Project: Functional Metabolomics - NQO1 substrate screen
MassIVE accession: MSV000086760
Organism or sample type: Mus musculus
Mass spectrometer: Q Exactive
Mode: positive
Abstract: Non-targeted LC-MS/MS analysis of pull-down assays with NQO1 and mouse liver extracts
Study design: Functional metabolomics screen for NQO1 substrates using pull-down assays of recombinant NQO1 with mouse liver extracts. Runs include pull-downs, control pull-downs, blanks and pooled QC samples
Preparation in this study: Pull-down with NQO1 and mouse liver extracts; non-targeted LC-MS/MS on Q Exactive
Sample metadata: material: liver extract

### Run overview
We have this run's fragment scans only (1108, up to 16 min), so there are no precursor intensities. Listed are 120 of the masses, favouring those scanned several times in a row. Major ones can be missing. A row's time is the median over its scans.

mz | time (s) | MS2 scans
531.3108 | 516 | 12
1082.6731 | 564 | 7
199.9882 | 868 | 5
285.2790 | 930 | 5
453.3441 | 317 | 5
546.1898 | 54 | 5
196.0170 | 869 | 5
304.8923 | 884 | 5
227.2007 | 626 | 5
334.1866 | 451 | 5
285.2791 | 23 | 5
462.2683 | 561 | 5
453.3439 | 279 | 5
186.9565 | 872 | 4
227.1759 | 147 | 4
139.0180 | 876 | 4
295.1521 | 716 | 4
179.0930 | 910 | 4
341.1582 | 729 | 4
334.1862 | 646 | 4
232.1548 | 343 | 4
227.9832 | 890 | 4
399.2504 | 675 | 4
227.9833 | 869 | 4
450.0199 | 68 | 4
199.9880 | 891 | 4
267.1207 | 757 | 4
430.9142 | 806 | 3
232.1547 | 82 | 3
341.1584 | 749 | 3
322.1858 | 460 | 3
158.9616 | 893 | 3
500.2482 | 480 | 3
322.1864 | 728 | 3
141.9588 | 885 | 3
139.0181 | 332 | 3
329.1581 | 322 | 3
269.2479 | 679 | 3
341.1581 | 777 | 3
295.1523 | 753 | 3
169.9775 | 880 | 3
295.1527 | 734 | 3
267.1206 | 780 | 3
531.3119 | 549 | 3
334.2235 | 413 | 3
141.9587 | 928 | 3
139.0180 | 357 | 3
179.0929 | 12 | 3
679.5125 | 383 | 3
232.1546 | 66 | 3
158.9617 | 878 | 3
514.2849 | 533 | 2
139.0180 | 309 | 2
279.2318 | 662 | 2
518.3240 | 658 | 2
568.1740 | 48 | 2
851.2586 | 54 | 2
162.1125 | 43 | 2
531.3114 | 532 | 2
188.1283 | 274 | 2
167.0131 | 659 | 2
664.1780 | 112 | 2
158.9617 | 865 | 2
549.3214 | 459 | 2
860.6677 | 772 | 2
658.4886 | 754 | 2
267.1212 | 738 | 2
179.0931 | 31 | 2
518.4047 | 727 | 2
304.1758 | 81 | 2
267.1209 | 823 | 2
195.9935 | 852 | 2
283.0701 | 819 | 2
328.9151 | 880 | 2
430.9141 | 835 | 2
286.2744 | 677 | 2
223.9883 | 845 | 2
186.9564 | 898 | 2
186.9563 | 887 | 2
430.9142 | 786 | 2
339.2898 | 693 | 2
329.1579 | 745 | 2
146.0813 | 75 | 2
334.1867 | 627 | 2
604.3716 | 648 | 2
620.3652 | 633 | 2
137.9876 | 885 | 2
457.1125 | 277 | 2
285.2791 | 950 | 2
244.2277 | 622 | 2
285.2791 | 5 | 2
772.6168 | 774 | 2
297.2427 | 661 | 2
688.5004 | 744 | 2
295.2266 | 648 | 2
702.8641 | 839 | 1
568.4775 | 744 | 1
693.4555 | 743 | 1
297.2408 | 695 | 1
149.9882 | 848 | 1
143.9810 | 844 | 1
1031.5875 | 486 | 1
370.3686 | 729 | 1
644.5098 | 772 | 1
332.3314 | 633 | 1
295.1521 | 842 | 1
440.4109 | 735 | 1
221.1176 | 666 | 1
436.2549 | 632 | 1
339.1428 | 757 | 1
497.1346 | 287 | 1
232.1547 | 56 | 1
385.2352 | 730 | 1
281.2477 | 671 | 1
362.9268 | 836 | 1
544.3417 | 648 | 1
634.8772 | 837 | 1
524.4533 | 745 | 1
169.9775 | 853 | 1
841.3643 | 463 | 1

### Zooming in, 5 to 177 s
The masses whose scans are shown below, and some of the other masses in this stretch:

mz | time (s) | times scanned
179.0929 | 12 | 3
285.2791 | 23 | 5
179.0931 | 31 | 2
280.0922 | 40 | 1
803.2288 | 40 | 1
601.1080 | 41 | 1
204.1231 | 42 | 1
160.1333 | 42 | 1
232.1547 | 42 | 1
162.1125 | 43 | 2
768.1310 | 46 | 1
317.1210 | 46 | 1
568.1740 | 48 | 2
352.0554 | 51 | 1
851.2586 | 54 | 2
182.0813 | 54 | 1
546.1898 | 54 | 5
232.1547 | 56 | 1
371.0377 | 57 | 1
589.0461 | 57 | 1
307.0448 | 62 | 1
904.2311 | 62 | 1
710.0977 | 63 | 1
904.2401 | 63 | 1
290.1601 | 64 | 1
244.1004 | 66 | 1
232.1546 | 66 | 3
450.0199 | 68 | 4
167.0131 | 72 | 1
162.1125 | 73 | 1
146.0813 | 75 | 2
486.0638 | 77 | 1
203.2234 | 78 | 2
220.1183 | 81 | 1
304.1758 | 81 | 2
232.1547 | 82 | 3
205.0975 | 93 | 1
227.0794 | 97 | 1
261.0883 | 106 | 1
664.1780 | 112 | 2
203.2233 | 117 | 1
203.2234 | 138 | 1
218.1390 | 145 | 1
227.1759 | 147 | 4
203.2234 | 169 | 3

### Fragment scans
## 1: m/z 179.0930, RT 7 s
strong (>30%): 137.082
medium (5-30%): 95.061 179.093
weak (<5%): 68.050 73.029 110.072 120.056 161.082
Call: Ion formula C8H11N4O+; adduct and structure open.
Assigned peaks: 179.093 precursor | 137.082 C6H9N4+ loss of C2H2O | 95.061 C5H7N2+ loss of C3H4N2O

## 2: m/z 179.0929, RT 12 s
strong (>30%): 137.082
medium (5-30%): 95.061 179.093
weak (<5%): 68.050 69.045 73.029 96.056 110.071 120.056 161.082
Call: Ion formula C8H11N4O+; adduct and structure open.
Assigned peaks: 179.093 precursor | 137.082 C6H9N4+ loss of C2H2O | 95.061 C5H7N2+ loss of C3H4N2O

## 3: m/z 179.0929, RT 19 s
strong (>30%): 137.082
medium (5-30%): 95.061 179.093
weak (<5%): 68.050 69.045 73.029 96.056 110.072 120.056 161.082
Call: Ion formula C8H11N4O+; adduct and structure open.
Assigned peaks: 179.093 precursor | 137.082 C6H9N4+ loss of C2H2O | 120.056 C6H6N3+ loss of C2H5NO | 95.061 C5H7N2+ loss of C3H4N2O

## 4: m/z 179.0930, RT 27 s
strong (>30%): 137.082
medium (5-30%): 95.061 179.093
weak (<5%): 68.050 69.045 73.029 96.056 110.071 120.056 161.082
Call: Ion formula C8H11N4O+; adduct and structure open.
Assigned peaks: 179.093 precursor | 137.082 C6H9N4+ loss of C2H2O | 95.061 C5H7N2+ loss of C3H4N2O

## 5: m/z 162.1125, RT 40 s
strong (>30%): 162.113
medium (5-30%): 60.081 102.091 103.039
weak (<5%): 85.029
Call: Ion formula C7H16NO3+; adduct and structure open.
Assigned peaks: 162.113 precursor | 103.039 C4H7O3+ loss of C3H9N | 102.091 C5H12NO+ loss of C2H4O2 | 85.029 C4H5O2+ | 60.081 C3H10N+

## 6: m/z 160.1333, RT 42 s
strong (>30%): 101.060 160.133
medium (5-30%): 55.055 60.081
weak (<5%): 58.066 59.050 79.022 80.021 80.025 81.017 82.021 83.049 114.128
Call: Ion formula C8H18NO2+; adduct and structure open.
Assigned peaks: 160.133 precursor | 114.128 C7H16N+ loss of CH2O2 | 101.060 C5H9O2+ loss of C3H9N | 83.049 C5H7O+ | 60.081 C3H10N+ | 55.055 C4H7+

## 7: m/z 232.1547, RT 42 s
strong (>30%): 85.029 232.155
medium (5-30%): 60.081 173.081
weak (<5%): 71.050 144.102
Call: [M]+ of CAR 4:0, C11H22NO4; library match, given at the level the spectrum supports. Compound class: acylcarnitine.
Assigned peaks: 232.155 precursor | 173.081 C8H13O4+ loss of C3H9N | 144.102 C7H14NO2+ loss of C4H8O2 | 85.029 C4H5O2+ | 71.050 C4H7O+ | 60.081 C3H10N+

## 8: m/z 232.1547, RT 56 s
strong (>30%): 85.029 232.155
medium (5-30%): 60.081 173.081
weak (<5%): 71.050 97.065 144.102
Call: [M]+ of CAR 4:0, C11H22NO4; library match, given at the level the spectrum supports. Compound class: acylcarnitine.
Assigned peaks: 232.155 precursor | 173.081 C8H13O4+ loss of C3H9N | 144.102 C7H14NO2+ loss of C4H8O2 | 85.029 C4H5O2+ | 71.050 C4H7O+ | 60.081 C3H10N+

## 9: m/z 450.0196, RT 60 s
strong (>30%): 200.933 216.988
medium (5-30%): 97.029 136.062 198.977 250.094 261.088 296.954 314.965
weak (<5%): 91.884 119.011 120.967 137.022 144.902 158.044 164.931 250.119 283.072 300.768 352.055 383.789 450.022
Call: Level 2: Adenosine 5'-diphosphate | C10H15N5O10P2 | [M+Na]+ | n1cn(C2OC(COP(=O)(O)OP(=O)(O)O)C(O)C2O)c2ncnc(N)c12. Belongs to Nucleosides, nucleotides, and analogues > Purine nucleotides.
Assigned peaks: 450.022 precursor | 198.977 C5H5NaO5P+ | 136.062 C5H6N5+ protonated adenine | 97.029 C5H5O2+

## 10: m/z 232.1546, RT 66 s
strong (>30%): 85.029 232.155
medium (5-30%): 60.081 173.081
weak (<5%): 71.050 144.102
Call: [M]+ of CAR 4:0, C11H22NO4; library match, given at the level the spectrum supports. Compound class: acylcarnitine.
Assigned peaks: 232.155 precursor | 173.081 C8H13O4+ loss of C3H9N | 144.102 C7H14NO2+ loss of C4H8O2 | 85.029 C4H5O2+ | 71.050 C4H7O+ | 60.081 C3H10N+

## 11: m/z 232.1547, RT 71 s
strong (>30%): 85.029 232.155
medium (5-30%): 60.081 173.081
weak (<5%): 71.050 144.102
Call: CAR 4:0, C11H22NO4, [M]+ (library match). (acylcarnitine).
Assigned peaks: 232.155 precursor | 173.081 C8H13O4+ loss of C3H9N | 144.102 C7H14NO2+ loss of C4H8O2 | 85.029 C4H5O2+ | 71.050 C4H7O+ | 60.081 C3H10N+

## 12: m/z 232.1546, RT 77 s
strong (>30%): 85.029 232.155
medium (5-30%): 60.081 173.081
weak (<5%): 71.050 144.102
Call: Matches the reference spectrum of CAR 4:0: C11H22NO4, ion [M]+. (acylcarnitine).
Assigned peaks: 232.155 precursor | 173.081 C8H13O4+ loss of C3H9N | 144.102 C7H14NO2+ loss of C4H8O2 | 85.029 C4H5O2+ | 71.050 C4H7O+ | 60.081 C3H10N+

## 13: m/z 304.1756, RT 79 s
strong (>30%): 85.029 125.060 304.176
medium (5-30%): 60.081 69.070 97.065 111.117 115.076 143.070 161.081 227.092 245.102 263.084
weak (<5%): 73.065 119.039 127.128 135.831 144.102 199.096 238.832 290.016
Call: acylcarnitine; CAR 7:1;O2; C14H25NO6; [M+H]+.
Assigned peaks: 304.176 precursor | 245.102 C11H17O6+ loss of C3H9N | 227.092 C11H15O5+ | 161.081 C7H13O4+ | 144.102 C7H14NO2+ | 143.070 C7H11O3+ | 125.060 C7H9O2+ | 115.076 C6H11O2+ | 111.117 C8H15+ | 97.065 C6H9O+ | 85.029 C4H5O2+ | 69.070 C5H9+ | 60.081 C3H10N+

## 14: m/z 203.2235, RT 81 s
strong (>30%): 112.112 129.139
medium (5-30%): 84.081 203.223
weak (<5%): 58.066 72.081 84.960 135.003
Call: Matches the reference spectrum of Spermine. Formula C10H26N4, ion [M+H]+, structure NCCCNCCCCNCCCN. (Organonitrogen compounds).
Assigned peaks: 203.223 precursor | 129.139 C7H17N2+ loss of C3H10N2 | 84.081 C5H10N+ | 72.081 C4H10N+ | 58.066 C3H8N+

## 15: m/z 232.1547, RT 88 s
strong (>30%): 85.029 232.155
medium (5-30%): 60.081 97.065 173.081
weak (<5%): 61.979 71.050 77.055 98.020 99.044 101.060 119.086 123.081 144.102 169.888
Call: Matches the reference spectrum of CAR 4:0: C11H22NO4, ion [M]+. Class: acylcarnitine.
Assigned peaks: 232.155 precursor | 173.081 C8H13O4+ loss of C3H9N | 144.102 C7H14NO2+ loss of C4H8O2 | 85.029 C4H5O2+ | 71.050 C4H7O+ | 60.081 C3H10N+

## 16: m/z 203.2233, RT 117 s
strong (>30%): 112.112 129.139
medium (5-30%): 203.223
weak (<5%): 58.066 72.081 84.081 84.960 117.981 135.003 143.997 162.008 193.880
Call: [M+H]+ of Spermine (C10H26N4); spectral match. NCCCNCCCCNCCCN. Compound class: Organonitrogen compounds.
Assigned peaks: 203.223 precursor | 129.139 C7H17N2+ loss of C3H10N2 | 84.081 C5H10N+ | 72.081 C4H10N+ | 58.066 C3H8N+

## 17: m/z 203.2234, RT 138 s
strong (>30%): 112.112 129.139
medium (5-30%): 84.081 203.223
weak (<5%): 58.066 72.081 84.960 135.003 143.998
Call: Putatively Spermine (C10H26N4, [M+H]+): NCCCNCCCCNCCCN. Class: Organic nitrogen compounds > Organonitrogen compounds.
Assigned peaks: 203.223 precursor | 129.139 C7H17N2+ loss of C3H10N2 | 84.081 C5H10N+ | 72.081 C4H10N+ | 58.066 C3H8N+

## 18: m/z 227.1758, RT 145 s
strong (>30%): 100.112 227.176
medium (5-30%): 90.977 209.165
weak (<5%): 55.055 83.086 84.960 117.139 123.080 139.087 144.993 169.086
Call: Ion formula C12H23N2O2+; adduct and structure open.
Assigned peaks: 227.176 precursor | 209.165 C12H21N2O+ loss of H2O | 100.112 C6H14N+ | 83.086 C6H11+

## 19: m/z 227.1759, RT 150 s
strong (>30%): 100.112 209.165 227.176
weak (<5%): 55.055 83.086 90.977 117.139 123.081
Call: Ion formula C12H23N2O2+; adduct and structure open.
Assigned peaks: 227.176 precursor | 209.165 C12H21N2O+ loss of H2O | 100.112 C6H14N+

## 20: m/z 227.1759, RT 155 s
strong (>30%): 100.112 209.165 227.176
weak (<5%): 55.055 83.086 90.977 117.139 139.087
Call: Ion formula C12H23N2O2+; adduct and structure open.
Assigned peaks: 227.176 precursor | 209.165 C12H21N2O+ loss of H2O | 100.112 C6H14N+

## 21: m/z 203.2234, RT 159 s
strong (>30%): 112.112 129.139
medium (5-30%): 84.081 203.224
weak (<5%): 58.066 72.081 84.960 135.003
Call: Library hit: Spermine; C10H26N4; [M+H]+; NCCCNCCCCNCCCN. Class: Organonitrogen compounds.
Assigned peaks: 203.224 precursor | 129.139 C7H17N2+ loss of C3H10N2 | 84.081 C5H10N+ | 72.081 C4H10N+ | 58.066 C3H8N+

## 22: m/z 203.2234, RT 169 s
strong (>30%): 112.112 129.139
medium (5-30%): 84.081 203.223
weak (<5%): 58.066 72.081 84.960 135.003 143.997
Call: Putatively Spermine (C10H26N4, [M+H]+): NCCCNCCCCNCCCN. Compound class: Organic nitrogen compounds / Organonitrogen compounds.
Assigned peaks: 203.223 precursor | 129.139 C7H17N2+ loss of C3H10N2 | 84.081 C5H10N+ | 72.081 C4H10N+ | 58.066 C3H8N+

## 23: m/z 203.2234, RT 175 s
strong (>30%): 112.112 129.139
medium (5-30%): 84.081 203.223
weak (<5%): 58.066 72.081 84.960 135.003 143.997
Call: Spermine, C10H26N4, [M+H]+, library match (level 2). SMILES NCCCNCCCCNCCCN. (Organic nitrogen compounds > Organonitrogen compounds).
Assigned peaks: 203.223 precursor | 129.139 C7H17N2+ loss of C3H10N2 | 84.081 C5H10N+ | 72.081 C4H10N+ | 58.066 C3H8N+

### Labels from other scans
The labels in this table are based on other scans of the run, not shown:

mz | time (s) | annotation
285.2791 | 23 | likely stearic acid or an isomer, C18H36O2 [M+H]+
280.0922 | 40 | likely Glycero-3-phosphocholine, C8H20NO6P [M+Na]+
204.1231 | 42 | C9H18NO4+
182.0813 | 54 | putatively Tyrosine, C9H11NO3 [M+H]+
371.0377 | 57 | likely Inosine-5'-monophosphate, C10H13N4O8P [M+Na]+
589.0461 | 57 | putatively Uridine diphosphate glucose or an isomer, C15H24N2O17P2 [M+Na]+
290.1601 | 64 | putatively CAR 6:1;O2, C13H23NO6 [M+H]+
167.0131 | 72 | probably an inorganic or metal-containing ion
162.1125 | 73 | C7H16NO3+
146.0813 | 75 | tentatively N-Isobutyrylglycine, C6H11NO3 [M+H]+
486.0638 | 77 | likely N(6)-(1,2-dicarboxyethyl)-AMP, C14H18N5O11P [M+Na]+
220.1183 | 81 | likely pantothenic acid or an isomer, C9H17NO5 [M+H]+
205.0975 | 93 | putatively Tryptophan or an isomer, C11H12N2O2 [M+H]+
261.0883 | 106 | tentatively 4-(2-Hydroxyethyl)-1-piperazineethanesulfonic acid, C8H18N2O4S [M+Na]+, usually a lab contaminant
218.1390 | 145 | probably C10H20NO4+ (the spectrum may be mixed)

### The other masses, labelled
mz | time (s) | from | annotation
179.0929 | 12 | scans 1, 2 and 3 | C8H11N4O+
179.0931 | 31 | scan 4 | C8H11N4O+
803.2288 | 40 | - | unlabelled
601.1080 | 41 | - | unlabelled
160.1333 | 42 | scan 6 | C8H18NO2+
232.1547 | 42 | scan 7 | putatively CAR 4:0, C11H22NO4 [M]+
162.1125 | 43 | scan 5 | C7H16NO3+
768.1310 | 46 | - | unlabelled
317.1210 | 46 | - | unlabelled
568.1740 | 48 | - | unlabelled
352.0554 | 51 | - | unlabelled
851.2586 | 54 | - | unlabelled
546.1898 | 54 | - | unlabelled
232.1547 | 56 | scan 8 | putatively CAR 4:0, C11H22NO4 [M]+
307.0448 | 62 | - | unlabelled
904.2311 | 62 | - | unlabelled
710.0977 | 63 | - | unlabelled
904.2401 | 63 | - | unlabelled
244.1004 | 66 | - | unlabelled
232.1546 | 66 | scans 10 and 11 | putatively CAR 4:0, C11H22NO4 [M]+
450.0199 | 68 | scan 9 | putatively Adenosine 5'-diphosphate, C10H15N5O10P2 [M+Na]+
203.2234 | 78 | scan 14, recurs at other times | putatively Spermine, C10H26N4 [M+H]+ (perhaps background, or a peak's tail)
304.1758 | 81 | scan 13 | CAR 7:1;O2, C14H25NO6 [M+H]+
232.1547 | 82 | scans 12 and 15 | putatively CAR 4:0, C11H22NO4 [M]+
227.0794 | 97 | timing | probably [M+Na]+ of the molecule that gives 205.0975 (putatively Tryptophan or an isomer)
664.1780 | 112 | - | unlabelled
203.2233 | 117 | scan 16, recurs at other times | putatively Spermine, C10H26N4 [M+H]+ (perhaps background, or a peak's tail)
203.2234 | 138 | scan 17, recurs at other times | putatively Spermine, C10H26N4 [M+H]+ (perhaps background, or a peak's tail)
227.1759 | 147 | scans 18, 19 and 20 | C12H23N2O2+
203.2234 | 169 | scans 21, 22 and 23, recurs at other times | putatively Spermine, C10H26N4 [M+H]+ (perhaps background, or a peak's tail)

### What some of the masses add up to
- At 93 s, 2 masses probably come from one molecule, putatively Tryptophan or an isomer (C11H12N2O2): 205.0975 [M+H]+ and 227.0794 [M+Na]+.